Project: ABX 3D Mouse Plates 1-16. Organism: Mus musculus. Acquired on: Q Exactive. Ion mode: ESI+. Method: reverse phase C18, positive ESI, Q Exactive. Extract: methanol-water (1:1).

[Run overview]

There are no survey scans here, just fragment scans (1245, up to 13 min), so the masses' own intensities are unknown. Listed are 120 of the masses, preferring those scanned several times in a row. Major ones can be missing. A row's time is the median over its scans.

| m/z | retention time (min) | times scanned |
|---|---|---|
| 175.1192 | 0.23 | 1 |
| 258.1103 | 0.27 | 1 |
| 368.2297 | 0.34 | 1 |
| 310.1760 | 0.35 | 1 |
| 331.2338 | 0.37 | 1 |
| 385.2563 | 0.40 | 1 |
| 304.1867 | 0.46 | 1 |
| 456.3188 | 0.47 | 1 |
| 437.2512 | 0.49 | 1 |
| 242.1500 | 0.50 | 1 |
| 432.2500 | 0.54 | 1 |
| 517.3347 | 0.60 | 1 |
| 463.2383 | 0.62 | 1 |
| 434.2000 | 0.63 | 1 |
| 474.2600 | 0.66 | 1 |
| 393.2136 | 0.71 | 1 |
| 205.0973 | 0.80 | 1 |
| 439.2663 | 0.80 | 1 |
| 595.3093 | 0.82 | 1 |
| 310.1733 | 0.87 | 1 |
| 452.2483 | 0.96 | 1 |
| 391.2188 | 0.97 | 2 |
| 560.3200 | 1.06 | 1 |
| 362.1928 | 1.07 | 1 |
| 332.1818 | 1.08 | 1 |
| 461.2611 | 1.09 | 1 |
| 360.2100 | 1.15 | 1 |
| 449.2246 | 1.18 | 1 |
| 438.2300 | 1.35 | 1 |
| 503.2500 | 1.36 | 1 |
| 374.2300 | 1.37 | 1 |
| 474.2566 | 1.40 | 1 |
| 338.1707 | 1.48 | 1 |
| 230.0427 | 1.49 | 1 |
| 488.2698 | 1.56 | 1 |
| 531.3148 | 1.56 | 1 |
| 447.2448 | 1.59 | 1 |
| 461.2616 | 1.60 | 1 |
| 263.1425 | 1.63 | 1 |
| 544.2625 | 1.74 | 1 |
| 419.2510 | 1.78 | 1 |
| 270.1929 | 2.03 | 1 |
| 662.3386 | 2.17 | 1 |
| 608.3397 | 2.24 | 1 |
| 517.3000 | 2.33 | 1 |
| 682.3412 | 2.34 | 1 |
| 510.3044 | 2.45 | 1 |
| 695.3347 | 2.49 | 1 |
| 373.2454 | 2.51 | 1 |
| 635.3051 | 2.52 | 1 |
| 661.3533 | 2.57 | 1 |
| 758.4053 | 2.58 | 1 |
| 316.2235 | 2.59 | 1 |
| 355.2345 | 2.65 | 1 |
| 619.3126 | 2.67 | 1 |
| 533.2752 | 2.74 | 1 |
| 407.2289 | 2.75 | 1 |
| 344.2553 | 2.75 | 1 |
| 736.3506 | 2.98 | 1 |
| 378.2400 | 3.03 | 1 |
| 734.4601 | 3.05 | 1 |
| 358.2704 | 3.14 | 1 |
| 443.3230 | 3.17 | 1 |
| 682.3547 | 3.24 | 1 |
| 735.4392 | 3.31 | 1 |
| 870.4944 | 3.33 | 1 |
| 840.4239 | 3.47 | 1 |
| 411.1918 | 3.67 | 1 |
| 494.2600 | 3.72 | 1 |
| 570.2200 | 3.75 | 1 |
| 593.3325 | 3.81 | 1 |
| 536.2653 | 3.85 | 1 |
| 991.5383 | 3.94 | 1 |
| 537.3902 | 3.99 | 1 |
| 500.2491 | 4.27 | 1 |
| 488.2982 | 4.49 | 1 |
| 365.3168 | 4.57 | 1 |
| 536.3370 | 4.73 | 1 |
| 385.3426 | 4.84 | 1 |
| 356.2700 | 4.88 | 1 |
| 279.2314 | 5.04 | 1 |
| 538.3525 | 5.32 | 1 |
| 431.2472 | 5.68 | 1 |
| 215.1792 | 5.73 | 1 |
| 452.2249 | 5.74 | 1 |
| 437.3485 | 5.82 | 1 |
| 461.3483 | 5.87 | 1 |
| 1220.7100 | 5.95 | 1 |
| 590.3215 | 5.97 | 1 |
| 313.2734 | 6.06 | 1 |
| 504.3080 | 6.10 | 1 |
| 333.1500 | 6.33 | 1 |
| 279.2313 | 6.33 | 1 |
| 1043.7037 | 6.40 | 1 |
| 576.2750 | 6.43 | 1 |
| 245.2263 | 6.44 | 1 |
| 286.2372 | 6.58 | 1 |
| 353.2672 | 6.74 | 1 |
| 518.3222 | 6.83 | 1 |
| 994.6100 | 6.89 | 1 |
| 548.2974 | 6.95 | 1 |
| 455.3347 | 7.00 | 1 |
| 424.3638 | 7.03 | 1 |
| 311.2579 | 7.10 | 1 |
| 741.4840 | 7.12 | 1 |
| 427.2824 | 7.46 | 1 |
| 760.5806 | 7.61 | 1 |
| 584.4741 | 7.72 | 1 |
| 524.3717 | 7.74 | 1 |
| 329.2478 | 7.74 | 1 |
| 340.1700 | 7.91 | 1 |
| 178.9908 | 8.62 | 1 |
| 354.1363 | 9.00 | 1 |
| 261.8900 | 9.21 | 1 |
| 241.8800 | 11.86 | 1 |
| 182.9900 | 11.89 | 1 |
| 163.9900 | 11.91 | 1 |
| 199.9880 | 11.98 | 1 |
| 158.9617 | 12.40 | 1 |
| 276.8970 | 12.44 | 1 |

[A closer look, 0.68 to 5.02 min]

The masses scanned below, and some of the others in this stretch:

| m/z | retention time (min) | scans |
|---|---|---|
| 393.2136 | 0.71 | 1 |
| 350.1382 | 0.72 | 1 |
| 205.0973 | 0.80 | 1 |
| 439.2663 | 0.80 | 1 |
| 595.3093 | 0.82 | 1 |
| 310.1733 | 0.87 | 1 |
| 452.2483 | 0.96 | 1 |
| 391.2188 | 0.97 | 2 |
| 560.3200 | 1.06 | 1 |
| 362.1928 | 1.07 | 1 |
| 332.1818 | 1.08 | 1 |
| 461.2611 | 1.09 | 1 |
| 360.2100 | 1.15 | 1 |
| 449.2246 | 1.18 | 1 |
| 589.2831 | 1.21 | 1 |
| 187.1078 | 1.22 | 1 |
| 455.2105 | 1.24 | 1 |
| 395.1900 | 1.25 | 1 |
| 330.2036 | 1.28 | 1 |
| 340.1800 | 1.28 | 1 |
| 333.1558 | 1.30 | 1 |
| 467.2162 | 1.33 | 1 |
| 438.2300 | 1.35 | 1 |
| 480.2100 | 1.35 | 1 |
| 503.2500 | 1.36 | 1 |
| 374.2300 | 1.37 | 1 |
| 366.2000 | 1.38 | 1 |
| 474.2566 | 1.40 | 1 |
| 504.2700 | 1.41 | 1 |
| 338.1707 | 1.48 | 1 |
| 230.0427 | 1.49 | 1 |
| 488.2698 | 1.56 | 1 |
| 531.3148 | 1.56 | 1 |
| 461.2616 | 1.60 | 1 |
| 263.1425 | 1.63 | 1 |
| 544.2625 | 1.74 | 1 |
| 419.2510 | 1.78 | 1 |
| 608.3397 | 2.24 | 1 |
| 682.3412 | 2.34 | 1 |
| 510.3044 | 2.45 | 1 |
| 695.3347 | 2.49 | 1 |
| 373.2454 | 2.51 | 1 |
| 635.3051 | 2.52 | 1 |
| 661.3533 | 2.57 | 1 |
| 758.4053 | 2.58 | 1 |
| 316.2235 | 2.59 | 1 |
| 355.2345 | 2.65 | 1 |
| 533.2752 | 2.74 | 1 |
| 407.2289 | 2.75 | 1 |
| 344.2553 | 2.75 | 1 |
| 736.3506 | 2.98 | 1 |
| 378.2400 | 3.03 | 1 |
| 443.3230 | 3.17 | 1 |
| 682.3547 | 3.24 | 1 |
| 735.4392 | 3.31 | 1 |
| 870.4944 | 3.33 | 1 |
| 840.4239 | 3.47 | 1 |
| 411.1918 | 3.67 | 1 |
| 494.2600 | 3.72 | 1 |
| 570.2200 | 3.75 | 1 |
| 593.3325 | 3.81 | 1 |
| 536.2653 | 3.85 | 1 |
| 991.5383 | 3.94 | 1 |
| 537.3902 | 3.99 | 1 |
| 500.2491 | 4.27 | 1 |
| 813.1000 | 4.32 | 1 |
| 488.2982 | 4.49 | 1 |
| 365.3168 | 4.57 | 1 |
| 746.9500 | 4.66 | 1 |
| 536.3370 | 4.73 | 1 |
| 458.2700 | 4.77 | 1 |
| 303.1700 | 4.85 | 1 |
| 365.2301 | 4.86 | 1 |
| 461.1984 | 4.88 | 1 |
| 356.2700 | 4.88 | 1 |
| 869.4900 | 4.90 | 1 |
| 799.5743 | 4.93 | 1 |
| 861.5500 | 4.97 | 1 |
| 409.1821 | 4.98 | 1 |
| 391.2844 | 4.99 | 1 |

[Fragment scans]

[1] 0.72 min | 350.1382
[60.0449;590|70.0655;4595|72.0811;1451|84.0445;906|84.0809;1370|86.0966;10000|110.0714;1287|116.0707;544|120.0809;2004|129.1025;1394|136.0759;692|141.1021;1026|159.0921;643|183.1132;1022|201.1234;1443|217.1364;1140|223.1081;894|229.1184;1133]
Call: Formula candidates: C13H24N3O6S+, score 0.59. The first would be C13H23N3O6S as [M+H]+. If C13H24N3O6S+: assigned product ions: 229.1184 C10H17N2O4+, 223.1081 C11H15N2O3+, 217.1364 C10H21N2OS+, 201.1234 C9H17N2O3+, 183.1132 C9H15N2O2+, 159.0921 C10H11N2+, 141.1021 C7H13N2O+, 136.0759 C8H10NO+, 120.0809 C8H10N+, 116.0707 C5H10NO2+, 110.0714 C5H8N3+, 86.0966 C5H12N+, 84.0809 C5H10N+, 84.0445 C4H6NO+, 72.0811 C4H10N+, 70.0655 C4H8N+, 60.0449 C2H6NO+. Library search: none.

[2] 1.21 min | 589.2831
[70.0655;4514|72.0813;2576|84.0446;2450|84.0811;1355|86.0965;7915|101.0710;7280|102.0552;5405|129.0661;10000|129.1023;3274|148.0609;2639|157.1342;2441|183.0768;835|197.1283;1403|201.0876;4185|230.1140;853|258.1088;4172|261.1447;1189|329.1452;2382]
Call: Ion C24H41N6O11+, likely [M+H]+ of C24H40N6O11; structure open. (p = 0.89).
Annotated peaks: 70.0655 = C4H8N+; 72.0813 = C4H10N+; 84.0446 = C4H6NO+; 84.0811 = C5H10N+; 86.0965 = C5H12N+; 101.0710 = C4H9N2O+; 102.0552 = C4H8NO2+; 129.0661 = C5H9N2O2+; 148.0609 = C5H10NO4+; 157.1342 = C8H17N2O+; 183.0768 = C8H11N2O3+; 197.1283 = C10H17N2O2+; 201.0876 = C8H13N2O4+; 230.1140 = C9H16N3O4+; 258.1088 = C10H16N3O5+; 261.1447 = C11H21N2O5+

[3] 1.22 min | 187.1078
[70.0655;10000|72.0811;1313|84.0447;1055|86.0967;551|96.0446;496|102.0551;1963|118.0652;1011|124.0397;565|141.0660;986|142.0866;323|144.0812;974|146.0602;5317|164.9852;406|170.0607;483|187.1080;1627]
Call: Tentatively H-pro-ala-oh, CC(NC(=O)C1CCCN1)C(=O)O or a related isomer (C8H14N2O3, [M+H]+). (p = 0.62).
Annotated peaks: 70.0655 = C4H8N+ (loss of C4H7NO3); 72.0811 = C4H10N+ (loss of C4H5NO3); 84.0447 = C4H6NO+ (loss of C4H9NO2); 86.0967 = C5H12N+ (loss of C3H3NO3); 96.0446 = C5H6NO+ (loss of C3H9NO2); 102.0551 = C4H8NO2+ (loss of C4H7NO); 124.0397 = C6H6NO2+; 141.0660 = C6H9N2O2+ (loss of C2H6O); 187.1080 = precursor

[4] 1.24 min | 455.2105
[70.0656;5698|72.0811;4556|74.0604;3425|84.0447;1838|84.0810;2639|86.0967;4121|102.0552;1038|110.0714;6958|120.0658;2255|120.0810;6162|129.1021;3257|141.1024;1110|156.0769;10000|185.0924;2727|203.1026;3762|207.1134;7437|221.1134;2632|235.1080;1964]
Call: Best ion formula, uncertain: C18H32N4NaO8+. Another ion of the same compound would help confirm this. (p = 0.71).
Annotated peaks: 70.0656 = C4H8N+; 72.0811 = C4H10N+; 74.0604 = C3H8NO+; 84.0447 = C4H6NO+; 84.0810 = C5H10N+; 86.0967 = C5H12N+; 102.0552 = C4H8NO2+; 110.0714 = C5H8N3+; 120.0658 = C4H10NO3+; 120.0810 = C8H10N+; 141.1024 = C7H13N2O+; 156.0769 = C6H10N3O2+; 185.0924 = C8H13N2O3+; 203.1026 = C8H15N2O4+; 207.1134 = C11H15N2O2+; 221.1134 = C8H17N2O5+; 235.1080 = C12H15N2O3+

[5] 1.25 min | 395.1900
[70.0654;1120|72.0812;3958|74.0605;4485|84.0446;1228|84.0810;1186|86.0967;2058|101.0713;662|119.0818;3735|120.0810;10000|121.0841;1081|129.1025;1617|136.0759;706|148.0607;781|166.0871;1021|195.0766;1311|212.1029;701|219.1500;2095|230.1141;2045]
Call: Tentatively H-pro-ala-oh, CC(NC(=O)C1CCCN1)C(=O)O or a related isomer (C8H14N2O3, [2M+Na]+). Another ion of the same compound would help confirm this. (p = 0.55).
Annotated peaks: 70.0654 = C4H8N+; 72.0812 = C4H10N+; 74.0605 = C3H8NO+; 84.0446 = C4H6NO+; 84.0810 = C5H10N+; 86.0967 = C5H12N+; 101.0713 = C4H9N2O+; 119.0818 = C4H11N2O2+; 120.0810 = C8H10N+; 136.0759 = C8H10NO+; 148.0607 = C5H10NO4+; 166.0871 = C9H12NO2+; 195.0766 = C9H11N2O3+; 212.1029 = C9H14N3O3+ (loss of C7H14NNaO3); 219.1500 = C13H19N2O+ (loss of C3H9N2NaO5); 230.1141 = C9H16N3O4+ (loss of C7H12NNaO2)

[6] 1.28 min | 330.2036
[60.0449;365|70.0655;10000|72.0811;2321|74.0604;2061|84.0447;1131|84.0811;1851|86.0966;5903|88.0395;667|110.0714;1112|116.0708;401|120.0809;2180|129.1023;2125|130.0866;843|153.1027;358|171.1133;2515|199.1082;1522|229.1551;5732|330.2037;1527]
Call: Ion C15H28N3O5+, likely [M+H]+ of C15H27N3O5; structure open. (p = 0.96). Likely class: Carboxylic acids and derivatives.
Possible structures for C15H27N3O5 [M+H]+ (probability): Thr-Ile-Pro, CCC(C)C(NC(=O)C(N)C(C)O)C(=O)N1CCCC1C(=O)O, p=18%; Thr-Pro-Ile, CCC(C)C(NC(=O)C1CCCN1C(=O)C(N)C(C)O)C(=O)O, p=4%; not listed, p=78%
Annotated peaks: 70.0655 = C4H8N+; 72.0811 = C4H10N+; 74.0604 = C3H8NO+; 84.0447 = C4H6NO+; 84.0811 = C5H10N+; 86.0966 = C5H12N+; 88.0395 = C3H6NO2+; 110.0714 = C5H8N3+; 116.0708 = C5H10NO2+; 120.0809 = C8H10N+; 130.0866 = C6H12NO2+; 171.1133 = C8H15N2O2+ (loss of C7H13NO3); 199.1082 = C9H15N2O3+ (loss of C6H13NO2); 229.1551 = C11H21N2O3+ (loss of C4H7NO2); 330.2037 = precursor

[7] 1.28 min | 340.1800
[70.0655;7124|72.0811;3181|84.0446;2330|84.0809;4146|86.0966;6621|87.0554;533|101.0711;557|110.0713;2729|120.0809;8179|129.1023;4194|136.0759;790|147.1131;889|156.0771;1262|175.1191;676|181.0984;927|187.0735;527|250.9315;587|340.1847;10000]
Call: Formula candidates: C15H26N5O2S+, score 0.56. The first would be C15H25N5O2S as [M+H]+. If C15H26N5O2S+: fragments: 181.0984 C9H13N2O2+, 175.1191 C6H15N4O2+, 156.0771 C6H10N3O2+, 147.1131 C6H15N2O2+, 136.0759 C8H10NO+, 120.0809 C8H10N+, 110.0713 C5H8N3+, 101.0711 C4H9N2O+, 87.0554 C3H7N2O+, 86.0966 C5H12N+, 84.0809 C5H10N+, 84.0446 C4H6NO+, 72.0811 C4H10N+, 70.0655 C4H8N+. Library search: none.

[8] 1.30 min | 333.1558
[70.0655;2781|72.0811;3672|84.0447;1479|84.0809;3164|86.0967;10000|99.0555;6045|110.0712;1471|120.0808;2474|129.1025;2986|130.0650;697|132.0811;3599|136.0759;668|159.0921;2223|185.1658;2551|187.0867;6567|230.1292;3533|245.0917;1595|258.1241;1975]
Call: [M+H]+ of C16H20N4O4; probably CC(N)C(=O)NC(Cc1c[nH]c2ccccc12)C(=O)NCC(=O)O or a near isomer. (p = 0.74).
Annotated peaks: 70.0655 = C4H8N+; 72.0811 = C4H10N+; 84.0447 = C4H6NO+; 84.0809 = C5H10N+; 86.0967 = C5H12N+; 99.0555 = C4H7N2O+; 110.0712 = C5H8N3+; 120.0808 = C8H10N+; 130.0650 = C9H8N+; 132.0811 = C9H10N+; 136.0759 = C8H10NO+ (loss of C8H11N3O3); 159.0921 = C10H11N2+ (loss of C6H10N2O4); 187.0867 = C11H11N2O+ (loss of C5H10N2O3); 230.1292 = C13H16N3O+ (loss of C3H5NO3); 245.0917 = C13H13N2O3+ (loss of C3H8N2O); 258.1241 = C14H16N3O2+ (loss of C2H5NO2)

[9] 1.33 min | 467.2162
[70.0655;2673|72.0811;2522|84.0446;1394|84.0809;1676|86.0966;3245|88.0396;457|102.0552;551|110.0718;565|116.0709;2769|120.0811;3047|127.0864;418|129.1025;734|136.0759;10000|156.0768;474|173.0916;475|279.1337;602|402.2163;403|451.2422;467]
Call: Small ions: 136.0759 C8H10NO+, 120.0811 C8H10N+, 116.0709 C5H10NO2+, 110.0718 C5H8N3+, 102.0552 C4H8NO2+, 86.0966 C5H12N+, 84.0809 C5H10N+, 84.0446 C4H6NO+, 72.0811 C4H10N+, 70.0655 C4H8N+. Commonly read as 136.0759 (tyrosine immonium), 120.0811 (phenylalanine immonium), 86.0966 (leucine or isoleucine immonium), though other structures fit. No confident formula. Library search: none.

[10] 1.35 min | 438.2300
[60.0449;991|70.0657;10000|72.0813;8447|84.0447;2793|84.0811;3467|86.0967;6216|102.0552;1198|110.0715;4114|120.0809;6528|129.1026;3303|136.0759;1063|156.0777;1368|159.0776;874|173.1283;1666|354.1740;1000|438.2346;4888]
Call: Ion C18H33N5NaO6+, likely [M+Na]+ of C18H33N5O6; structure open. (p = 0.76).
Annotated peaks: 60.0449 = C2H6NO+; 70.0657 = C4H8N+; 72.0813 = C4H10N+; 84.0447 = C4H6NO+; 84.0811 = C5H10N+; 86.0967 = C5H12N+; 102.0552 = C4H8NO2+; 110.0715 = C5H8N3+; 120.0809 = C8H10N+; 136.0759 = C8H10NO+; 173.1283 = C8H17N2O2+; 354.1740 = C13H25N5NaO5+ (loss of C5H8O); 438.2346 = precursor

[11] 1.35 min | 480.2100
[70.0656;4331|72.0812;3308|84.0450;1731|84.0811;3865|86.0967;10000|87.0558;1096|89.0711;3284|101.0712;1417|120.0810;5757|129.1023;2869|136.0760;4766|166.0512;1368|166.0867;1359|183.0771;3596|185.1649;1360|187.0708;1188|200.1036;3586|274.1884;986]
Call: Best ion formula, uncertain: C21H30N5O8+. (p = 0.55).
Annotated peaks: 70.0656 = C4H8N+; 72.0812 = C4H10N+; 84.0450 = C4H6NO+; 84.0811 = C5H10N+; 86.0967 = C5H12N+; 87.0558 = C3H7N2O+; 89.0711 = C3H9N2O+; 101.0712 = C4H9N2O+; 120.0810 = C8H10N+; 136.0760 = C8H10NO+; 166.0867 = C9H12NO2+; 183.0771 = C8H11N2O3+; 185.1649 = C10H21N2O+; 187.0708 = C7H11N2O4+; 200.1036 = C8H14N3O3+; 274.1884 = C11H24N5O3+

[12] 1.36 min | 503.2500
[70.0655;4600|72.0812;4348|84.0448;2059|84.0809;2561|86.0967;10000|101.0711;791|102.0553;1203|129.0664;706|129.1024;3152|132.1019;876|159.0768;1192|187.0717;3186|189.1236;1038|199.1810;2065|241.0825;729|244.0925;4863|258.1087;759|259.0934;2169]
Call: Small ions: 159.0768 C6H11N2O3+, 132.1019 C6H14NO2+, 129.0664 C5H9N2O2+, 102.0553 C4H8NO2+, 101.0711 C4H9N2O+, 86.0967 C5H12N+, 84.0809 C5H10N+, 84.0448 C4H6NO+, 72.0812 C4H10N+, 70.0655 C4H8N+. Commonly read as 86.0967 (leucine or isoleucine immonium), 84.0809 (lysine or pipecolate immonium), 84.0448 (glutamate or glutamine fragment), though other structures fit. Formula candidates: C25H35N4O7+, score 0.24. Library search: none.

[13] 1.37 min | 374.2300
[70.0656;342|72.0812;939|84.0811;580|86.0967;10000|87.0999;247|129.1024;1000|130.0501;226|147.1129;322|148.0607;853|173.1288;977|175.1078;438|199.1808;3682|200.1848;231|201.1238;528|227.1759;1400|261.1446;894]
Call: Tentatively Ile-Ile-Glu, CCC(C)C(N)C(=O)NC(C(=O)NC(CCC(=O)O)C(=O)O)C(C)CC or a related isomer (C17H31N3O6, [M+H]+). (p = 0.51).
Possible structures for C17H31N3O6 [M+H]+ (probability): Ile-Ile-Glu, CCC(C)C(N)C(=O)NC(C(=O)NC(CCC(=O)O)C(=O)O)C(C)CC, p=16%; Leu-Leu-Glu, CC(C)CC(N)C(=O)NC(CC(C)C)C(=O)NC(CCC(=O)O)C(=O)O, p=10%; Ile-Leu-Glu, CCC(C)C(N)C(=O)NC(CC(C)C)C(=O)NC(CCC(=O)O)C(=O)O, p=7%; Leu-Ile-Glu, CCC(C)C(NC(=O)C(N)CC(C)C)C(=O)NC(CCC(=O)O)C(=O)O, p=5%; not listed, p=62%
Annotated peaks: 72.0812 = C4H10N+; 84.0811 = C5H10N+; 86.0967 = C5H12N+; 148.0607 = C5H10NO4+; 173.1288 = C8H17N2O2+; 175.1078 = C7H15N2O3+ (loss of C10H17NO3); 199.1808 = C11H23N2O+ (loss of C6H9NO5); 201.1238 = C9H17N2O3+ (loss of C8H15NO3); 227.1759 = C12H23N2O2+ (loss of C5H9NO4); 261.1446 = C11H21N2O5+ (loss of C6H11NO)

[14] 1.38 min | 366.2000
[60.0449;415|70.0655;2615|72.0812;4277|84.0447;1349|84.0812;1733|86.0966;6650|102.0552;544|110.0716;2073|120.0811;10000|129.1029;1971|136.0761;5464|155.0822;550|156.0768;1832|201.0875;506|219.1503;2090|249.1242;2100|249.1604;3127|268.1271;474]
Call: Best ion formula, uncertain: C16H29N3NaO5+. Another ion of the same compound would help confirm this. (p = 0.78).
Annotated peaks: 60.0449 = C2H6NO+; 70.0655 = C4H8N+; 72.0812 = C4H10N+; 84.0447 = C4H6NO+; 84.0812 = C5H10N+; 86.0966 = C5H12N+; 102.0552 = C4H8NO2+; 110.0716 = C5H8N3+; 120.0811 = C8H10N+; 136.0761 = C8H10NO+; 155.0822 = C7H11N2O2+; 156.0768 = C6H10N3O2+; 201.0875 = C8H13N2O4+ (loss of C8H16NNaO); 219.1503 = C13H19N2O+; 249.1242 = C13H17N2O3+; 249.1604 = C14H21N2O2+; 268.1271 = C10H19N3NaO4+ (loss of C6H10O)

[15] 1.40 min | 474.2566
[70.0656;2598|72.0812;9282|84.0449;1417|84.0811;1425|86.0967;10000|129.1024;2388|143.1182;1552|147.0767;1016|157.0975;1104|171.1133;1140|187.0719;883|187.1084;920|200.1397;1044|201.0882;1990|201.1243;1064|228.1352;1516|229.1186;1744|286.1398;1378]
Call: Ion C20H36N5O8+, likely [M+H]+ of C20H35N5O8; structure open. This scan alone may not settle the call. (p = 0.71).
Annotated peaks: 70.0656 = C4H8N+; 72.0812 = C4H10N+; 84.0449 = C4H6NO+; 84.0811 = C5H10N+; 86.0967 = C5H12N+; 143.1182 = C7H15N2O+; 147.0767 = C5H11N2O3+; 157.0975 = C7H13N2O2+; 171.1133 = C8H15N2O2+; 187.0719 = C7H11N2O4+; 187.1084 = C8H15N2O3+; 200.1397 = C9H18N3O2+; 201.0882 = C8H13N2O4+; 201.1243 = C9H17N2O3+; 228.1352 = C10H18N3O3+; 229.1186 = C10H17N2O4+; 286.1398 = C12H20N3O5+ (loss of C8H16N2O3)

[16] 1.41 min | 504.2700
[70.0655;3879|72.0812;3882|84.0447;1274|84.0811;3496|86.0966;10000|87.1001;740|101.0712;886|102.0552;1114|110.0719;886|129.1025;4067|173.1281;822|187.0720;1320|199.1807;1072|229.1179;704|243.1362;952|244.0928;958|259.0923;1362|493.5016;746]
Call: Small ions: 102.0552 C4H8NO2+, 101.0712 C4H9N2O+, 86.0966 C5H12N+, 84.0811 C5H10N+, 84.0447 C4H6NO+, 72.0812 C4H10N+, 70.0655 C4H8N+. Commonly read as 86.0966 (leucine or isoleucine immonium), 84.0811 (lysine or pipecolate immonium), 70.0655 (proline immonium), though other structures fit. Formula candidates: C26H38N3O7+, score 0.29. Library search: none.

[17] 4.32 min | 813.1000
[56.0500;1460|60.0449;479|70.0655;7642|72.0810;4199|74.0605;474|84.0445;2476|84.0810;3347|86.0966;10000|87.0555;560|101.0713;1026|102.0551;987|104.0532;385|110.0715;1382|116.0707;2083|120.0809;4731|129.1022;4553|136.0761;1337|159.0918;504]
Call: Small ions: 159.0918 C10H11N2+, 136.0761 C8H10NO+, 120.0809 C8H10N+, 116.0707 C5H10NO2+, 110.0715 C5H8N3+, 102.0551 C4H8NO2+, 101.0713 C4H9N2O+, 87.0555 C3H7N2O+, 86.0966 C5H12N+, 84.0810 C5H10N+, 84.0445 C4H6NO+, 72.0810 C4H10N+, 70.0655 C4H8N+, 56.0500 C3H6N+. Commonly read as 120.0809 (phenylalanine immonium), 86.0966 (leucine or isoleucine immonium), 84.0810 (lysine or pipecolate immonium), though other structures fit. No confident formula. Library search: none.

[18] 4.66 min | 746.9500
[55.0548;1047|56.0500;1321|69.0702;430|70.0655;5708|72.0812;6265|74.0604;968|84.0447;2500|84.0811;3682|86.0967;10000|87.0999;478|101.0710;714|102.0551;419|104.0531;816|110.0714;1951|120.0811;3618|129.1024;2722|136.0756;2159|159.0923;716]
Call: Small ions: 159.0923 C10H11N2+, 136.0756 C8H10NO+, 120.0811 C8H10N+, 110.0714 C5H8N3+, 101.0710 C4H9N2O+, 86.0967 C5H12N+, 84.0811 C5H10N+, 84.0447 C4H6NO+, 74.0604 C3H8NO+, 72.0812 C4H10N+, 70.0655 C4H8N+, 56.0500 C3H6N+, 55.0548 C4H7+. Commonly read as 136.0756 (tyrosine immonium), 120.0811 (phenylalanine immonium), 110.0714 (histidine immonium), though other structures fit. No confident formula. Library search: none.

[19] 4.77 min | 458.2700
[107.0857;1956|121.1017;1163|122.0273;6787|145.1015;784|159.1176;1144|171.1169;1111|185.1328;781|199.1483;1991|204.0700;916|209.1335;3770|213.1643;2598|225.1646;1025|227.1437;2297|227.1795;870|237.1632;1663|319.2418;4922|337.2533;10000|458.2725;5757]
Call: Best ion formula, uncertain: C27H40NO3S+. (p = 0.54).
Annotated peaks: 107.0857 = C8H11+; 121.1017 = C9H13+; 122.0273 = C3H8NO2S+; 145.1015 = C11H13+; 159.1176 = C12H15+; 171.1169 = C13H15+; 185.1328 = C14H17+; 199.1483 = C15H19+; 204.0700 = C8H14NO3S+; 209.1335 = C16H17+; 213.1643 = C16H21+; 225.1646 = C17H21+; 227.1437 = C16H19O+; 227.1795 = C17H23+; 237.1632 = C18H21+; 319.2418 = C24H31+ (loss of C3H9NO3S); 337.2533 = C24H33O+ (loss of C3H7NO2S); 458.2725 = precursor

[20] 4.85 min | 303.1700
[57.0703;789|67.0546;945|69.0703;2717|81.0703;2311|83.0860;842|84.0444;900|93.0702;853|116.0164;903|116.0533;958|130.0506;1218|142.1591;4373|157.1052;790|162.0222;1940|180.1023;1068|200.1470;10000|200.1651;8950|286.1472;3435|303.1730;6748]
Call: Small ions: 130.0506 C5H8NO3+, 93.0702 C7H9+, 84.0444 C4H6NO+, 83.0860 C6H11+, 81.0703 C6H9+, 69.0703 C5H9+, 67.0546 C5H7+, 57.0703 C4H9+. No confident formula. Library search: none.

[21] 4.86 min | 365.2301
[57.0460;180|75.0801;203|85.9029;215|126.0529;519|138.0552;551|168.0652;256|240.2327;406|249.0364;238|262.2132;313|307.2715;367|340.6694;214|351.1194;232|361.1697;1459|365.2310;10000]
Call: Small ions: 138.0552 C7H8NO2+, 75.0801 C4H11O+. No confident formula. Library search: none.

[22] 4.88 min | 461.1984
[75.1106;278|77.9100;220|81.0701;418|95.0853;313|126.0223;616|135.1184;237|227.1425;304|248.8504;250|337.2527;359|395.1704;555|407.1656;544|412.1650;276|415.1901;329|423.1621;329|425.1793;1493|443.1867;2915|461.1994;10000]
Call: Small ions: 95.0853 C7H11+, 81.0701 C6H9+. No confident formula. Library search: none.

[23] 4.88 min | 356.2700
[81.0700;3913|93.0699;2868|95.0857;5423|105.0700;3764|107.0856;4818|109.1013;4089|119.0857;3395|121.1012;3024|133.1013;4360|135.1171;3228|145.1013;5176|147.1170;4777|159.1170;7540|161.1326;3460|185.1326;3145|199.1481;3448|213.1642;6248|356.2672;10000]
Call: Small ions: 161.1326 C12H17+, 159.1170 C12H15+, 147.1170 C11H15+, 145.1013 C11H13+, 135.1171 C10H15+, 133.1013 C10H13+, 121.1012 C9H13+, 119.0857 C9H11+, 109.1013 C8H13+, 107.0856 C8H11+, 105.0700 C8H9+, 95.0857 C7H11+, 93.0699 C7H9+, 81.0700 C6H9+. No confident formula. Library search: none.

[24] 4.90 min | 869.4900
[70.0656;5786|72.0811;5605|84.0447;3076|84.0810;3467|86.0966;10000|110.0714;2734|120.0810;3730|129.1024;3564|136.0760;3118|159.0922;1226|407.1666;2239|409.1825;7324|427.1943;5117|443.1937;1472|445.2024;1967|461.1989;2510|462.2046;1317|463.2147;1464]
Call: Small ions: 159.0922 C10H11N2+, 136.0760 C8H10NO+, 120.0810 C8H10N+, 110.0714 C5H8N3+, 86.0966 C5H12N+, 84.0810 C5H10N+, 84.0447 C4H6NO+, 72.0811 C4H10N+, 70.0656 C4H8N+. Commonly read as 136.0760 (tyrosine immonium), 120.0810 (phenylalanine immonium), 110.0714 (histidine immonium), though other structures fit. No confident formula. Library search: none.

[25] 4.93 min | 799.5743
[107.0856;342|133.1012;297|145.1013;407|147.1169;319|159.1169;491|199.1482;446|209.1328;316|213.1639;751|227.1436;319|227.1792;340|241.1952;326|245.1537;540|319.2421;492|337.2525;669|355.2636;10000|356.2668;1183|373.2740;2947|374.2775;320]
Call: Best ion formula, uncertain: C48H79O9+. Another ion of the same compound would help confirm this. (p = 0.84).
Annotated peaks: 145.1013 = C11H13+; 159.1169 = C12H15+; 199.1482 = C15H19+; 213.1639 = C16H21+; 245.1537 = C16H21O2+; 319.2421 = C24H31+; 337.2525 = C24H33O+; 355.2636 = C24H35O2+; 373.2740 = C24H37O3+

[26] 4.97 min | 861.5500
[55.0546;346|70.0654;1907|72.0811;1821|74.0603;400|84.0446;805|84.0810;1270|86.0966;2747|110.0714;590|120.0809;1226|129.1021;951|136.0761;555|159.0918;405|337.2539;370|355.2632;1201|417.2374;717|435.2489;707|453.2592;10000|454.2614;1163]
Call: Small ions: 136.0761 C8H10NO+, 120.0809 C8H10N+, 110.0714 C5H8N3+, 86.0966 C5H12N+, 84.0810 C5H10N+, 84.0446 C4H6NO+, 72.0811 C4H10N+, 70.0654 C4H8N+. Commonly read as 86.0966 (leucine or isoleucine immonium), 70.0654 (proline immonium), though other structures fit. No confident formula. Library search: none.

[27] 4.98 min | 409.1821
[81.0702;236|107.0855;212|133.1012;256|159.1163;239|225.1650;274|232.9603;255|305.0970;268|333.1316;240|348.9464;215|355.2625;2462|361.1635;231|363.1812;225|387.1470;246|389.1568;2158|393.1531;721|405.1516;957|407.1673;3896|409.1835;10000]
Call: Small ions: 133.1012 C10H13+, 107.0855 C8H11+, 81.0702 C6H9+. No confident formula. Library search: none.

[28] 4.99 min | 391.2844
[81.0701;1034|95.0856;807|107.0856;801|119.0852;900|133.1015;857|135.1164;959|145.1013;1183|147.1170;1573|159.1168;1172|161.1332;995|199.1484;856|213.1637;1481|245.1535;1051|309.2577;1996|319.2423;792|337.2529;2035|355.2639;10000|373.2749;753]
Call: Ion C24H39O4+, likely [M+H]+ of C24H38O4; structure open. (p = 0.90). Likely class: Steroids and steroid derivatives.
Annotated peaks: 81.0701 = C6H9+; 95.0856 = C7H11+; 107.0856 = C8H11+; 119.0852 = C9H11+; 133.1015 = C10H13+; 135.1164 = C10H15+; 145.1013 = C11H13+; 147.1170 = C11H15+; 159.1168 = C12H15+; 161.1332 = C12H17+; 199.1484 = C15H19+ (loss of C9H20O4); 213.1637 = C16H21+ (loss of C8H18O4); 245.1535 = C16H21O2+ (loss of C8H18O2); 309.2577 = C23H33+; 319.2423 = C24H31+; 337.2529 = C24H33O+ (loss of 3 H2O); 355.2639 = C24H35O2+ (loss of 2 H2O); 373.2749 = C24H37O3+ (loss of H2O)

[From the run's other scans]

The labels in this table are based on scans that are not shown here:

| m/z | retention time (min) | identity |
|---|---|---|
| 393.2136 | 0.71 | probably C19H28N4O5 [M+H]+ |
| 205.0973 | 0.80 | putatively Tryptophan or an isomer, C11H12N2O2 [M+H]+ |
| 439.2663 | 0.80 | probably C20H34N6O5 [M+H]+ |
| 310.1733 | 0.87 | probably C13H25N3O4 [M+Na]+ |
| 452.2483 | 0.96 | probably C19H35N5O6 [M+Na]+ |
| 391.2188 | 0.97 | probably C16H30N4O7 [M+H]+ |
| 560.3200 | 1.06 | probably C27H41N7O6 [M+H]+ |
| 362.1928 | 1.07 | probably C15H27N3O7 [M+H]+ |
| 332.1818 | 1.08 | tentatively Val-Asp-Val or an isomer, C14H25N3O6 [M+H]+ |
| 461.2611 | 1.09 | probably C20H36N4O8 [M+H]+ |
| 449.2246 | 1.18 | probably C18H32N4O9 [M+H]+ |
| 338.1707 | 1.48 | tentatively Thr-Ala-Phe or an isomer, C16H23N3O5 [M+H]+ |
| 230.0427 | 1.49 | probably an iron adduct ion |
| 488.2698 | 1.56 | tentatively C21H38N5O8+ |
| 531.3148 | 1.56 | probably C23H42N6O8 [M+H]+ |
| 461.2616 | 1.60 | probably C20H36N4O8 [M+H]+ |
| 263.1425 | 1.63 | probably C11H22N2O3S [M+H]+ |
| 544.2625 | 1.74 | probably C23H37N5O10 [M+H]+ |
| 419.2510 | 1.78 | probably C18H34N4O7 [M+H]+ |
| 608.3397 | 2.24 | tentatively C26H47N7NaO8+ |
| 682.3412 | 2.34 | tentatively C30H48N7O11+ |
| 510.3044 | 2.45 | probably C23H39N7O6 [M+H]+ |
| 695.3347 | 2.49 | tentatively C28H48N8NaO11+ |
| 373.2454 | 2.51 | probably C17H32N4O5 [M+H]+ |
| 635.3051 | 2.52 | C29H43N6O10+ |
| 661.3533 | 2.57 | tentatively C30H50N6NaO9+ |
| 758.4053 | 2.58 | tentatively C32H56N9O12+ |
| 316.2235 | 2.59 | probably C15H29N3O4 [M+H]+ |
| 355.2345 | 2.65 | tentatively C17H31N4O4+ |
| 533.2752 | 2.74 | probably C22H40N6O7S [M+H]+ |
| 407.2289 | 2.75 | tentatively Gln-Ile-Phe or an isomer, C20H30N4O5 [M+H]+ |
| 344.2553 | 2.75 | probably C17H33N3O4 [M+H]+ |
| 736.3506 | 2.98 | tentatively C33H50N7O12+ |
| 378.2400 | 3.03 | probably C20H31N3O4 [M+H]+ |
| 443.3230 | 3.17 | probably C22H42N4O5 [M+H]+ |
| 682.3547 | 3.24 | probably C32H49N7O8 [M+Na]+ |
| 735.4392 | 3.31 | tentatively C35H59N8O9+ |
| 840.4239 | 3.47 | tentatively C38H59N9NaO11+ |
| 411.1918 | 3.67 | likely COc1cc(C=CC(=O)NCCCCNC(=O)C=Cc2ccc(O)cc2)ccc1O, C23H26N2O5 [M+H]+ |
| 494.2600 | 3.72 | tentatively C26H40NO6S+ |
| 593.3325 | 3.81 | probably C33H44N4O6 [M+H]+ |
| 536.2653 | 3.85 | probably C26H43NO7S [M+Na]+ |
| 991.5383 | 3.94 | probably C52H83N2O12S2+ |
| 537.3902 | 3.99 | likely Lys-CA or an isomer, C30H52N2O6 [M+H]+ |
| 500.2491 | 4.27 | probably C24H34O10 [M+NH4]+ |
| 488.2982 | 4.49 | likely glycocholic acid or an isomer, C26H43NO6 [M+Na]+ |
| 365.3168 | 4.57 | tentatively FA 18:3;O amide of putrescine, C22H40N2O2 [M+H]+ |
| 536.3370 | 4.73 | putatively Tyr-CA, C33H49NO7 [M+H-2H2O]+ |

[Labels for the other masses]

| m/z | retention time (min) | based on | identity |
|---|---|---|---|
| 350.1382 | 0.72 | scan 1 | unknown |
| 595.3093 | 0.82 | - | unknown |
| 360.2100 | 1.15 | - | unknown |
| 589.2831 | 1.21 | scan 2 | probably C24H40N6O11 [M+H]+ |
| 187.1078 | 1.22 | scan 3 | tentatively H-pro-ala-oh or an isomer, C8H14N2O3 [M+H]+ |
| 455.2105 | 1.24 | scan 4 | tentatively C18H32N4NaO8+ |
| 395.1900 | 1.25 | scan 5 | tentatively H-pro-ala-oh or an isomer, C8H14N2O3 [2M+Na]+ |
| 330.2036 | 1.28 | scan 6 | probably C15H27N3O5 [M+H]+ |
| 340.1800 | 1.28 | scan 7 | unknown |
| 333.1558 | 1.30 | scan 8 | likely CC(N)C(=O)NC(Cc1c[nH]c2ccccc12)C(=O)NCC(=O)O or an isomer, C16H20N4O4 [M+H]+ |
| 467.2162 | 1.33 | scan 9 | unknown |
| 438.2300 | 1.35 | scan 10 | probably C18H33N5O6 [M+Na]+ |
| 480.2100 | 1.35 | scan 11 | tentatively C21H30N5O8+ |
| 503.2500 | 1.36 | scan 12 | unknown |
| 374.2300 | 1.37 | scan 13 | tentatively Ile-Ile-Glu or an isomer, C17H31N3O6 [M+H]+ |
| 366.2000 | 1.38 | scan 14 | tentatively C16H29N3NaO5+ |
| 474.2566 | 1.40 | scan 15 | probably C20H35N5O8 [M+H]+ |
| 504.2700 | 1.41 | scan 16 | unknown |
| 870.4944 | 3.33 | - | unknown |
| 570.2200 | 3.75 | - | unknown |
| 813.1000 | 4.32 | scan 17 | unknown |
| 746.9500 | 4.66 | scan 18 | unknown |
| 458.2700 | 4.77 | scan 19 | tentatively C27H40NO3S+ |
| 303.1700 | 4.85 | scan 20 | unknown |
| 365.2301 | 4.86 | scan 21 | unknown |
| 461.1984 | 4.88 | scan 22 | unknown |
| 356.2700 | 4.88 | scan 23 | unknown |
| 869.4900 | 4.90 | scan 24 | unknown |
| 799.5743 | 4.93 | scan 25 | tentatively C48H79O9+ |
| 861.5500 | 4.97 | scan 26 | unknown |
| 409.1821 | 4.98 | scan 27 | unknown |
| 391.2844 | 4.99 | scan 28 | probably C24H38O4 [M+H]+ |